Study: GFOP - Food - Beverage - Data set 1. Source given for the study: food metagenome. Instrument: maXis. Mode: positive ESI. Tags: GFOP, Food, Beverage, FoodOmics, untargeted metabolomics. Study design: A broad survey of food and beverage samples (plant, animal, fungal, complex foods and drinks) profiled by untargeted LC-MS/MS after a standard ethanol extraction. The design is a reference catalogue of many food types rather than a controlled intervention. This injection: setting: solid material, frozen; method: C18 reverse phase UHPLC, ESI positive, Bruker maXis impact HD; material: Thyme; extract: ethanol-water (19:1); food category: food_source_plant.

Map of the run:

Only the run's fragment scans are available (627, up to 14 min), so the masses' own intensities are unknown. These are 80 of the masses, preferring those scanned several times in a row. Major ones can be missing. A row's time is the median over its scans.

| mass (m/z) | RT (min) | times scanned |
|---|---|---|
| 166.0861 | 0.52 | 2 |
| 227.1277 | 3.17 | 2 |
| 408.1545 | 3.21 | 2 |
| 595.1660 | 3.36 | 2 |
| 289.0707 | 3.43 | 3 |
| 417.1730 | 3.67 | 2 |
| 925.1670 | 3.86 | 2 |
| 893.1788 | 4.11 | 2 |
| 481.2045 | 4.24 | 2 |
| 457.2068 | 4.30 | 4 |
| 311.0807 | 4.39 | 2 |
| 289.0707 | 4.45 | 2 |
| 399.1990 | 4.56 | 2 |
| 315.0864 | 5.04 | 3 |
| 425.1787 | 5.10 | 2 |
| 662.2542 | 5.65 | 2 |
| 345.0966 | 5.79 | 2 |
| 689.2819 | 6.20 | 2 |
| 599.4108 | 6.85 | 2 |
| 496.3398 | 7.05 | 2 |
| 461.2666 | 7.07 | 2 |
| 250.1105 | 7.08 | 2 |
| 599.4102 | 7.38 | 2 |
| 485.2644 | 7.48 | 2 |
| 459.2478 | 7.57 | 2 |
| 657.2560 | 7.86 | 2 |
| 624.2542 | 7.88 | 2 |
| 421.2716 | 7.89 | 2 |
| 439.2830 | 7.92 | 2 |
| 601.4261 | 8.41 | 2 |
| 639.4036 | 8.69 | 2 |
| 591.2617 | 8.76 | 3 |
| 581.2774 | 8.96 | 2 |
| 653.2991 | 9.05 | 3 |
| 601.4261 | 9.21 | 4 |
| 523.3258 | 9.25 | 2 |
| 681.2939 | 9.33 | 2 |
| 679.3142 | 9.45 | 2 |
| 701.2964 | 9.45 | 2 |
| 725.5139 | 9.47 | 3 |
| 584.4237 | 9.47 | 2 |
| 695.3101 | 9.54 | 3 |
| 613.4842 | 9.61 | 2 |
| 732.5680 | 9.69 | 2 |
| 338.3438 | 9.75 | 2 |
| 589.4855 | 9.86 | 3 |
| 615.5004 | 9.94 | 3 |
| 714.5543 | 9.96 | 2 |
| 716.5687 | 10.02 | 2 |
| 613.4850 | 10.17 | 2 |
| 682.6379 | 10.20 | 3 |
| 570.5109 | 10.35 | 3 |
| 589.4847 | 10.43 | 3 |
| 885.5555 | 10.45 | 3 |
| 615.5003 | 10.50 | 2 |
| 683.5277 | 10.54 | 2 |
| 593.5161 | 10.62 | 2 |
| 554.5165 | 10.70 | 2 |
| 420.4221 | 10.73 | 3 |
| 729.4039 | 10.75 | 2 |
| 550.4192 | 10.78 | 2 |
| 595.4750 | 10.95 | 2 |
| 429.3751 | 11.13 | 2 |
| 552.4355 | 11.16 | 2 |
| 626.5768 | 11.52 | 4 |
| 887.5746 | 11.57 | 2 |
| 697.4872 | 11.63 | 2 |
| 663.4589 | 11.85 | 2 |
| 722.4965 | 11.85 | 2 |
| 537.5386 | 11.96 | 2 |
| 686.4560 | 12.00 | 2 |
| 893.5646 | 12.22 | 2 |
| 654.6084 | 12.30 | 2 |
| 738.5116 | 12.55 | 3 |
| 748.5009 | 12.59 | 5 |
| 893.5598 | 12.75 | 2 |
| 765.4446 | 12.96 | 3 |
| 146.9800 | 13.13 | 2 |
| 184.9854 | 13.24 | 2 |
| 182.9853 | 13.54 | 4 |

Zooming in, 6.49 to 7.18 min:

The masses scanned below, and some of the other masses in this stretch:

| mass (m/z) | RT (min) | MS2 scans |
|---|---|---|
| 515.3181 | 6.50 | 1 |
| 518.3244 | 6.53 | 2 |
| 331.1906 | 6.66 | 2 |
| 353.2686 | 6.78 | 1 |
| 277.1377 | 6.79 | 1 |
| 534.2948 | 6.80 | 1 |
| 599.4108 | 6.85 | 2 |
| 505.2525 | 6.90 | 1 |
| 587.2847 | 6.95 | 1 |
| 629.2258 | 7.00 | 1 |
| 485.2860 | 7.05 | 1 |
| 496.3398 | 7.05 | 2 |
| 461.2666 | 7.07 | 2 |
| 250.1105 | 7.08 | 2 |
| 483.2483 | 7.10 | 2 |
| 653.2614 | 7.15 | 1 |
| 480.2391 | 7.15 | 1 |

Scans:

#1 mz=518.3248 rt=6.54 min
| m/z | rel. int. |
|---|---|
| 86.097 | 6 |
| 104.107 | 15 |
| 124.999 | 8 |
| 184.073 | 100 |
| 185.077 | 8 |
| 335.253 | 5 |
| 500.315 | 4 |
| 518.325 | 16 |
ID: Fragments are those of a lysophosphatidylcholine. Mass fits LPC 18:3, C26H48NO7P, as [M+H]+.
Fragment ions: 86.097 C5H12N+; 104.107 C5H14NO+; 124.999 C2H6O4P+; 184.073 C5H15NO4P+; 500.315 C26H47NO6P+ (loss of H2O); 518.325 precursor

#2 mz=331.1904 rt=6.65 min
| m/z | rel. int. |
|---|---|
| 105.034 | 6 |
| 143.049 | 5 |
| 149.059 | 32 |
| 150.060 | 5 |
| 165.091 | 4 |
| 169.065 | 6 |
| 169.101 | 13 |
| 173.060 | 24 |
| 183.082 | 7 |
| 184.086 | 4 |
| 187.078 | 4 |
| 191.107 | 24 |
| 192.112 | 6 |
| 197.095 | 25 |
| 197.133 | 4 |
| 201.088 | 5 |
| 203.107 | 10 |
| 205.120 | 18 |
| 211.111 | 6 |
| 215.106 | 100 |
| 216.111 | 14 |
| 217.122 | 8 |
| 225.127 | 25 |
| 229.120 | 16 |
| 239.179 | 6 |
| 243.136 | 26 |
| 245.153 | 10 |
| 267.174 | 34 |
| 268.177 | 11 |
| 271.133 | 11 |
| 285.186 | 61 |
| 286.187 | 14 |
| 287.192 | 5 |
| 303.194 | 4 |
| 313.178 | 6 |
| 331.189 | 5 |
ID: [M+H]+ of C20H26O4; best candidate, uncertain: Carnosol, CC(C)c1cc2c(c(O)c1O)C13CCCC(C)(C)C1CC2OC3=O. (p = 0.63). Likely class: Prenol lipids.
Candidates for C20H26O4 [M+H]+, with the chance of each: Carnosol, CC(C)c1cc2c(c(O)c1O)C13CCCC(C)(C)C1CC2OC3=O 0.63; CC(C)c1cc2c(c(O)c1O)C1C3CCC(C)(C)C1CC2OC3=O 0.05; CC(C)c1cc(O)c2c(c1O)C1CC3C(C)(C)CCCC23C(=O)O1 0.04; CC(C)C1=CC(=O)C2=C(CCC3C(C)(C)CCCC23C(=O)O)C1=O 0.03; other 0.25
Fragment ions: 105.034 C7H5O+; 143.049 C10H7O+ (loss of C10H20O3); 149.059 C9H9O2+ (loss of C11H18O2); 165.091 C10H13O2+ (loss of C10H14O2); 169.065 C12H9O+ (loss of C8H18O3); 169.101 C13H13+ (loss of C7H14O4); 173.060 C11H9O2+ (loss of C9H18O2); 183.082 C13H11O+ (loss of C7H16O3); 191.107 C12H15O2+ (loss of C8H12O2); 197.095 C14H13O+ (loss of C6H14O3); 197.133 C15H17+ (loss of C5H10O4); 203.107 C13H15O2+ (loss of C7H12O2); 217.122 C14H17O2+ (loss of C6H10O2); 225.127 C16H17O+ (loss of C4H10O3); 239.179 C18H23+ (loss of C2H4O4); 245.153 C16H21O2+ (loss of C4H6O2); 267.174 C19H23O+ (loss of CH2O2 + H2O); 271.133 C17H19O3+ (loss of C3H8O); 285.186 C19H25O2+ (loss of CH2O2); 331.189 precursor

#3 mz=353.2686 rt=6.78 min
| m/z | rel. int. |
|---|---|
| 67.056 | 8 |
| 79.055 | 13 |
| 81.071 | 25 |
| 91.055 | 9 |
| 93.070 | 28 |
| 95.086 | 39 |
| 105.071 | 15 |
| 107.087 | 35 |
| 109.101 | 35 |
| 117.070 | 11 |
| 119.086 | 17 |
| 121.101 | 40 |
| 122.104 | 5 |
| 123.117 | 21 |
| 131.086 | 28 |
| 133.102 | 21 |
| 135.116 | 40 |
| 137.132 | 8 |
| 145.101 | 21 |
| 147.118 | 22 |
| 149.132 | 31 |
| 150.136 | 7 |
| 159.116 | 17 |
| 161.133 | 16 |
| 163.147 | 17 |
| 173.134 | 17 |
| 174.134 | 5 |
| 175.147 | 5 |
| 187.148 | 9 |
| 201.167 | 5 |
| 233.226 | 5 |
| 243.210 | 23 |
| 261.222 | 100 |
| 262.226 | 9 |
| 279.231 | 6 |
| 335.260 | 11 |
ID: [M+H]+ of MG 18:3, C21H36O4. (p = 0.92).
Fragment ions: 79.055 C6H7+; 91.055 C7H7+; 93.070 C7H9+; 95.086 C7H11+; 105.071 C8H9+; 109.101 C8H13+; 117.070 C9H9+; 119.086 C9H11+; 121.101 C9H13+; 123.117 C9H15+; 131.086 C10H11+; 133.102 C10H13+; 135.116 C10H15+; 145.101 C11H13+; 147.118 C11H15+; 149.132 C11H17+; 161.133 C12H17+ (loss of C9H20O4); 163.147 C12H19+ (loss of C9H18O4); 173.134 C13H17+; 175.147 C13H19+ (loss of C8H18O4); 187.148 C14H19+; 233.226 C17H29+ (loss of C4H8O4); 243.210 C18H27+; 261.222 C18H29O+ (loss of C3H8O3); 279.231 C18H31O2+ (loss of C3H6O2); 335.260 C21H35O3+ (loss of H2O)

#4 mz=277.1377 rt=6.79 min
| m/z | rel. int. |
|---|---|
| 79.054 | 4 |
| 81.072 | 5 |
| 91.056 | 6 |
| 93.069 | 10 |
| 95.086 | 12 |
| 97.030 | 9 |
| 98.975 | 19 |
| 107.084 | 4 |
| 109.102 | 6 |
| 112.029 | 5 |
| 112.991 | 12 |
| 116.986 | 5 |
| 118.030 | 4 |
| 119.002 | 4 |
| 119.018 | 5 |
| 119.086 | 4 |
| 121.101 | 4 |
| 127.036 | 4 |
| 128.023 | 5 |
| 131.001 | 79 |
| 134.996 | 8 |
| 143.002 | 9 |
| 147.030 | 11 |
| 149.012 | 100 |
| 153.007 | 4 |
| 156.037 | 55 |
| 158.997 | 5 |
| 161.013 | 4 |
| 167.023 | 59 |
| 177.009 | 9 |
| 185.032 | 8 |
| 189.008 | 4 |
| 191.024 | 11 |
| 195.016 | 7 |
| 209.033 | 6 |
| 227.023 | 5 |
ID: Reads as calcium adduct ion (CaC11H27NO2S+). (p = 0.58)

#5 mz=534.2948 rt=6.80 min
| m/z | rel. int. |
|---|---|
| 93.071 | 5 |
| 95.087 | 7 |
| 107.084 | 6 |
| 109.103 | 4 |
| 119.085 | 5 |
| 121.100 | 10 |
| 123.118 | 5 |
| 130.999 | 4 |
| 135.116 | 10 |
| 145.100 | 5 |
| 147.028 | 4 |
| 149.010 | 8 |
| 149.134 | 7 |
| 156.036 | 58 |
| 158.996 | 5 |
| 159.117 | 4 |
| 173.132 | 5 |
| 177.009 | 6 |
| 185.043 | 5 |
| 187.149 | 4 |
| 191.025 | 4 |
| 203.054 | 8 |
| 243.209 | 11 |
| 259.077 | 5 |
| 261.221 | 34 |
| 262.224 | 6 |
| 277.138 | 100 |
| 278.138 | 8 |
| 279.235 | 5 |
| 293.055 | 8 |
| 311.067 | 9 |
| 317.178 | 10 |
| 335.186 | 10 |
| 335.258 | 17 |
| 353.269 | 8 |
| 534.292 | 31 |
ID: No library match. No confident formula. By mass alone: 135.116 C10H15+, 119.085 C9H11+.

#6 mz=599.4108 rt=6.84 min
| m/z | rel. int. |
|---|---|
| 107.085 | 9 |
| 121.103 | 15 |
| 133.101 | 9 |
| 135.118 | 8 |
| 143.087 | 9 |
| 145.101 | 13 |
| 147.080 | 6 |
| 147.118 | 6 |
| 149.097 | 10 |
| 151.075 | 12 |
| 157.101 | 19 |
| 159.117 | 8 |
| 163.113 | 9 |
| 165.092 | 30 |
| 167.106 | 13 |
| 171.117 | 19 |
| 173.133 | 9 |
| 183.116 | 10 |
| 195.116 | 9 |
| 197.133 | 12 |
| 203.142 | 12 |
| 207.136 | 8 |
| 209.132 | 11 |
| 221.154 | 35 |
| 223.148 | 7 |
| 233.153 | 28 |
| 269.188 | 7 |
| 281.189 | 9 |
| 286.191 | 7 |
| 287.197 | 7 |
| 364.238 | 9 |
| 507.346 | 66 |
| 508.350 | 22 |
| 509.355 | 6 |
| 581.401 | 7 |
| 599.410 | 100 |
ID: Ion formula probably C40H55O4+. (p = 0.79).
Fragment ions: 107.085 C8H11+; 133.101 C10H13+; 135.118 C10H15+; 145.101 C11H13+; 147.080 C10H11O+; 147.118 C11H15+; 149.097 C10H13O+; 151.075 C9H11O2+; 157.101 C12H13+; 159.117 C12H15+; 165.092 C10H13O2+; 167.106 C10H15O2+; 171.117 C13H15+; 173.133 C13H17+; 197.133 C15H17+; 209.132 C16H17+; 221.154 C14H21O2+; 223.148 C17H19+; 233.153 C15H21O2+; 281.189 C20H25O+; 364.238 C25H32O2+•; 507.346 C33H47O4+ (loss of C7H8); 581.401 C40H53O3+ (loss of H2O); 599.410 precursor

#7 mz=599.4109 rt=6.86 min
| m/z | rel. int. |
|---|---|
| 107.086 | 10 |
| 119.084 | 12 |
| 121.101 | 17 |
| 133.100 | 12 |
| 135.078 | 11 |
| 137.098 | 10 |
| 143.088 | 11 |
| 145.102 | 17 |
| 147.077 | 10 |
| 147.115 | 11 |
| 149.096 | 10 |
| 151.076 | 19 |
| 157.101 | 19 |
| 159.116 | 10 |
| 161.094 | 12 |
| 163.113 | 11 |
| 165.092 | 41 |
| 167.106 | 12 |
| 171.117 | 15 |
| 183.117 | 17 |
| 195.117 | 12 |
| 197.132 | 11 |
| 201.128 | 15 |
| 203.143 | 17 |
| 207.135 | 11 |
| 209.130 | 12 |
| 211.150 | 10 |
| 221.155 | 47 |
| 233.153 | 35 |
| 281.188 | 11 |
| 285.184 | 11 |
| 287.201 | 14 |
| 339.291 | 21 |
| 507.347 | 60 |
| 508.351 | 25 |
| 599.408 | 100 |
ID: Composition C40H55O4+; not identified further. (p = 0.95). Likely class: Prenol lipids.
Fragment ions: 107.086 C8H11+; 121.101 C9H13+; 133.100 C10H13+; 145.102 C11H13+; 149.096 C10H13O+; 151.076 C9H11O2+; 157.101 C12H13+; 159.116 C12H15+; 163.113 C11H15O+; 165.092 C10H13O2+; 167.106 C10H15O2+; 171.117 C13H15+; 183.117 C14H15+; 195.117 C15H15+; 197.132 C15H17+; 201.128 C14H17O+; 203.143 C14H19O+; 285.184 C19H25O2+; 287.201 C19H27O2+; 339.291 C21H39O3+; 507.347 C33H47O4+ (loss of C7H8); 599.408 precursor

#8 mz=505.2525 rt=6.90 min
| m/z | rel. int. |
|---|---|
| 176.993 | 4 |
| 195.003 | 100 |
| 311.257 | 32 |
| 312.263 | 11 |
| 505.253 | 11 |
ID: Likely formula C22H43O9P ([M+Na]+, ion C22H43NaO9P+). (p = 0.97). Likely class: Glycerophospholipids.
Fragment ions: 176.993 C3H7NaO5P+; 195.003 C3H9NaO6P+; 505.253 precursor

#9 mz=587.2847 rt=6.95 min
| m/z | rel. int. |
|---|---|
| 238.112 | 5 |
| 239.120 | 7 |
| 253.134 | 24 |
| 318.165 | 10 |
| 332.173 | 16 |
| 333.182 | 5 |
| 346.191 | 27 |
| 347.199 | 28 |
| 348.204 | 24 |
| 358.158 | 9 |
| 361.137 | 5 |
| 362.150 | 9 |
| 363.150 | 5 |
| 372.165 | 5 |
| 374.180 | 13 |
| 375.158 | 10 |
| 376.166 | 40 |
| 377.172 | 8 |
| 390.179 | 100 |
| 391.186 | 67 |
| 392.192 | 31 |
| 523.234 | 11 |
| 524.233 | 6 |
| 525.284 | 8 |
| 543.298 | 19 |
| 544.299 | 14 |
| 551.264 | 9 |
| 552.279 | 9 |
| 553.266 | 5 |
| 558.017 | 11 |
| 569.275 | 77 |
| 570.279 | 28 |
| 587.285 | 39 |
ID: Likely formula C33H38N4O6 ([M+H]+, ion C33H39N4O6+). (p = 0.95).
Fragment ions: 253.134 C16H17N2O+; 318.165 C13H24N3O6+; 332.173 C18H24N2O4+•; 333.182 C18H25N2O4+; 346.191 C22H24N3O+; 347.199 C22H25N3O+•; 348.204 C19H28N2O4+•; 362.150 C21H20N3O3+; 363.150 C25H19N2O+; 375.158 C24H23O4+; 376.166 C22H22N3O3+; 390.179 C20H26N2O6+•; 391.186 C20H27N2O6+ (loss of C13H12N2); 523.234 C31H31N4O4+; 543.298 C32H39N4O4+ (loss of CO2); 551.264 C33H35N4O4+ (loss of 2 H2O); 569.275 C33H37N4O5+ (loss of H2O); 587.285 precursor

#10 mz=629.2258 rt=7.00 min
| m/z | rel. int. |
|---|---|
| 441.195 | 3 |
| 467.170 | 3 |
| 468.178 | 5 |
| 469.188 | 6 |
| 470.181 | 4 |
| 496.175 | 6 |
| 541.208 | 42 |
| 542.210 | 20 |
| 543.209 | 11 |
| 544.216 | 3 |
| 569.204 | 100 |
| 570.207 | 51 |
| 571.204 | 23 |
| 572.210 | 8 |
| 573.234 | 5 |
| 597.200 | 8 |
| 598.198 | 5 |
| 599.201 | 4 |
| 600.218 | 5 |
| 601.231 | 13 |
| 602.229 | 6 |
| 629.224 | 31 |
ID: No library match. No confident formula. Neutral losses: CO to 601.231, C2H4O2 to 569.204.

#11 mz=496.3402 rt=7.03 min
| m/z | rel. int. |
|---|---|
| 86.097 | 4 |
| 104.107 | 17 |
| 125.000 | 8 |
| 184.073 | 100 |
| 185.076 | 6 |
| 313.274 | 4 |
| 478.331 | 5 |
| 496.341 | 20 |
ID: LPC 16:0, C24H50NO7P, [M+H]+; lysophosphatidylcholine by its class-specific fragments. The spectrum gives chain length, not branching or attachment site.
Fragment ions: 86.097 C5H12N+; 104.107 C5H14NO+; 125.000 C2H6O4P+; 184.073 C5H15NO4P+; 313.274 C19H37O3+ (loss of C5H14NO4P); 478.331 C24H49NO6P+ (loss of H2O); 496.341 precursor

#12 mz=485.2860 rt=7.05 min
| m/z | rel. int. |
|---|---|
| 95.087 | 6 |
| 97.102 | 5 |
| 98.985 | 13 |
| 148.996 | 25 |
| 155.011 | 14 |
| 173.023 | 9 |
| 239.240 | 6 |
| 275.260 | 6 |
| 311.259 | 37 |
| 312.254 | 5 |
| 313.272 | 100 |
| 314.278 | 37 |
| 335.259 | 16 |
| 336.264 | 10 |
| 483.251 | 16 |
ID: Ion formula probably C22H46O9P+. A better scan would help confirm this.

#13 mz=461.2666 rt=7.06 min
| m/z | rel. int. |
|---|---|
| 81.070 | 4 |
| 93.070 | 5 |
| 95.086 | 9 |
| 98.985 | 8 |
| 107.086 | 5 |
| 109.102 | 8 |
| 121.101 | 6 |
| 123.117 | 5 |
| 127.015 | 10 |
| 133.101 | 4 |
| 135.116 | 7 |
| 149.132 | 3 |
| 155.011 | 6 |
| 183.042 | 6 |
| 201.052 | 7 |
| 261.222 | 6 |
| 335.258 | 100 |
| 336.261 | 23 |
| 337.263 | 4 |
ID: Likely formula C23H41O7P ([M+H]+, ion C23H42O7P+). (p = 1.00).
Candidates for C23H41O7P [M+H]+, with the chance of each: CCC=CCC=CCC=CCCCCCCCC(=O)OCC(O)COP(=O)(O)OCC 0.44; CCC=CCC=CCC=CCCCCCCCC(=O)OC(CO)COP(=O)(O)OCC (in silico) 0.04; other 0.52
Fragment ions: 81.070 C6H9+; 93.070 C7H9+; 95.086 C7H11+; 98.985 H4O4P+; 107.086 C8H11+; 109.102 C8H13+; 121.101 C9H13+; 123.117 C9H15+; 135.116 C10H15+; 155.011 C3H8O5P+; 183.042 C5H12O5P+; 201.052 C5H14O6P+; 261.222 C18H29O+; 335.258 C21H35O3+ (loss of C2H7O4P)

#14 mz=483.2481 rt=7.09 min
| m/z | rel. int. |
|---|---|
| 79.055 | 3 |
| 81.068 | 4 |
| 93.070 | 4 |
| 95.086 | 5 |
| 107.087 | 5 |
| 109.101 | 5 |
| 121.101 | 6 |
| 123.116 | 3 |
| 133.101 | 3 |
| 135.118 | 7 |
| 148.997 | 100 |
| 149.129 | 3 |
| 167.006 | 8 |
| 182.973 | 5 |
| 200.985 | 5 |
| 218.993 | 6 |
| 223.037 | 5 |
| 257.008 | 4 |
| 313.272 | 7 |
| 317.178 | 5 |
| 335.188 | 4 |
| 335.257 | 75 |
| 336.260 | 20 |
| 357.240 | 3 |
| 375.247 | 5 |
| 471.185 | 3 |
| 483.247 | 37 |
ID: Appears at about the same time as scan 13, and the two masses fit one molecule, C23H41O7P, as [M+H]+ there and [M+Na]+ here. The ion is then C23H41NaO7P+.
Candidates for C23H41O7P [M+Na]+, with the chance of each: CCC=CCC=CCC=CCCCCCCCC(=O)OCC(O)COP(=O)(O)OCC 0.43; CCC=CCC=CCC=CCCCCCCCC(=O)OC(CO)COP(=O)(O)OCC (in silico) 0.03; other 0.54
Fragment ions: 93.070 C7H9+; 95.086 C7H11+; 109.101 C8H13+; 121.101 C9H13+; 135.118 C10H15+; 148.997 C2H7NaO4P+; 483.247 precursor

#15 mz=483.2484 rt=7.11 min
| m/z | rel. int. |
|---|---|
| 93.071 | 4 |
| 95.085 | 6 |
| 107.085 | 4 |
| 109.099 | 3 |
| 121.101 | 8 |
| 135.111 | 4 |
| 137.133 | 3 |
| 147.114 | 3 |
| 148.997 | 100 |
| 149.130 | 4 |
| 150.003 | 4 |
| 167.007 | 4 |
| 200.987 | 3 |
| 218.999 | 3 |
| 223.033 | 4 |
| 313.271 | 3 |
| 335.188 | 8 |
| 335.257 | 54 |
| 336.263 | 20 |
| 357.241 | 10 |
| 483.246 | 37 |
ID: Appears at about the same time as scan 13, and the two masses fit one molecule, C23H41O7P, as [M+H]+ there and [M+Na]+ here. So this ion is probably C23H41NaO7P+.
Candidates for C23H41O7P [M+Na]+, with the chance of each: CCC=CCC=CCC=CCCCCCCCC(=O)OCC(O)COP(=O)(O)OCC 0.43; CCC=CCC=CCC=CCCCCCCCC(=O)OC(CO)COP(=O)(O)OCC (in silico) 0.03; other 0.54
Fragment ions: 93.071 C7H9+; 95.085 C7H11+; 107.085 C8H11+; 121.101 C9H13+; 148.997 C2H7NaO4P+; 167.007 C2H9NaO5P+; 483.246 precursor

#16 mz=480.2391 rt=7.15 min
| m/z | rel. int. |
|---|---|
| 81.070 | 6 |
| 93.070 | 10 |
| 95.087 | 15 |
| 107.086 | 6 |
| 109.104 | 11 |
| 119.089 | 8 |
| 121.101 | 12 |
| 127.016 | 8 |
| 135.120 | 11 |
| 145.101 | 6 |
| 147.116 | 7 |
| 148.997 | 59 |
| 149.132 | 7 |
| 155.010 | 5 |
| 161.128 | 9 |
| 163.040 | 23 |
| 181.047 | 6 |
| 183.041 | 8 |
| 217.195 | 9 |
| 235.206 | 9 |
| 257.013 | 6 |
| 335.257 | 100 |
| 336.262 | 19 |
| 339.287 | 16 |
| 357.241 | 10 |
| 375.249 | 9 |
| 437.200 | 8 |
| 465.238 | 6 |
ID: Ion formula probably C23H39NNaO6S+. This ion alone may not settle the call. (p = 0.81).
Fragment ions: 81.070 C6H9+; 93.070 C7H9+; 107.086 C8H11+; 119.089 C6H15S+; 121.101 C9H13+; 127.016 C7H4NaO+; 145.101 C11H13+; 147.116 C11H15+; 149.132 C11H17+; 181.047 C7H10NaO4+; 217.195 C16H25+; 235.206 C16H27O+; 357.241 C21H34NaO3+ (loss of C2H5NO3S); 375.249 C21H36NaO4+ (loss of C2H3NO2S)

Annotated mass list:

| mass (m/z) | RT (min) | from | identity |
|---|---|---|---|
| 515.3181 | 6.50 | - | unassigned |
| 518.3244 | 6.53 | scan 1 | LPC 18:3, C26H48NO7P [M+H]+ |
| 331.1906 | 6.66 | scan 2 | tentatively Carnosol, C20H26O4 [M+H]+ |
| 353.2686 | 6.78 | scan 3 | MG 18:3, C21H36O4 [M+H]+ |
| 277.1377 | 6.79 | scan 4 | probably a calcium adduct ion |
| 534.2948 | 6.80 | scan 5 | unassigned |
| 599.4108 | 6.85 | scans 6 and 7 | tentatively C40H55O4+ |
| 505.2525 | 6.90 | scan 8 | probably C22H43O9P [M+Na]+ |
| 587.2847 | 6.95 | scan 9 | probably C33H38N4O6 [M+H]+ |
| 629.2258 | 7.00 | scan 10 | unassigned |
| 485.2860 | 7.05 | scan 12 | tentatively C22H46O9P+ |
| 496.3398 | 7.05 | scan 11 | LPC 16:0, C24H50NO7P [M+H]+ |
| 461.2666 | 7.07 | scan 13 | probably C23H41O7P [M+H]+ |
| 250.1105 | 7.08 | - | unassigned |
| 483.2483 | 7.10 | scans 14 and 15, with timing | probably [M+Na]+ of the molecule that gives 461.2666 (C23H41O7P) |
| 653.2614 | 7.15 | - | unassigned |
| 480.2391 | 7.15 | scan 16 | tentatively C23H39NNaO6S+ |

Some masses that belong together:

- At 7.07 min, 2 masses probably come from one molecule, C23H41O7P: 461.2666 [M+H]+ and 483.2483 [M+Na]+.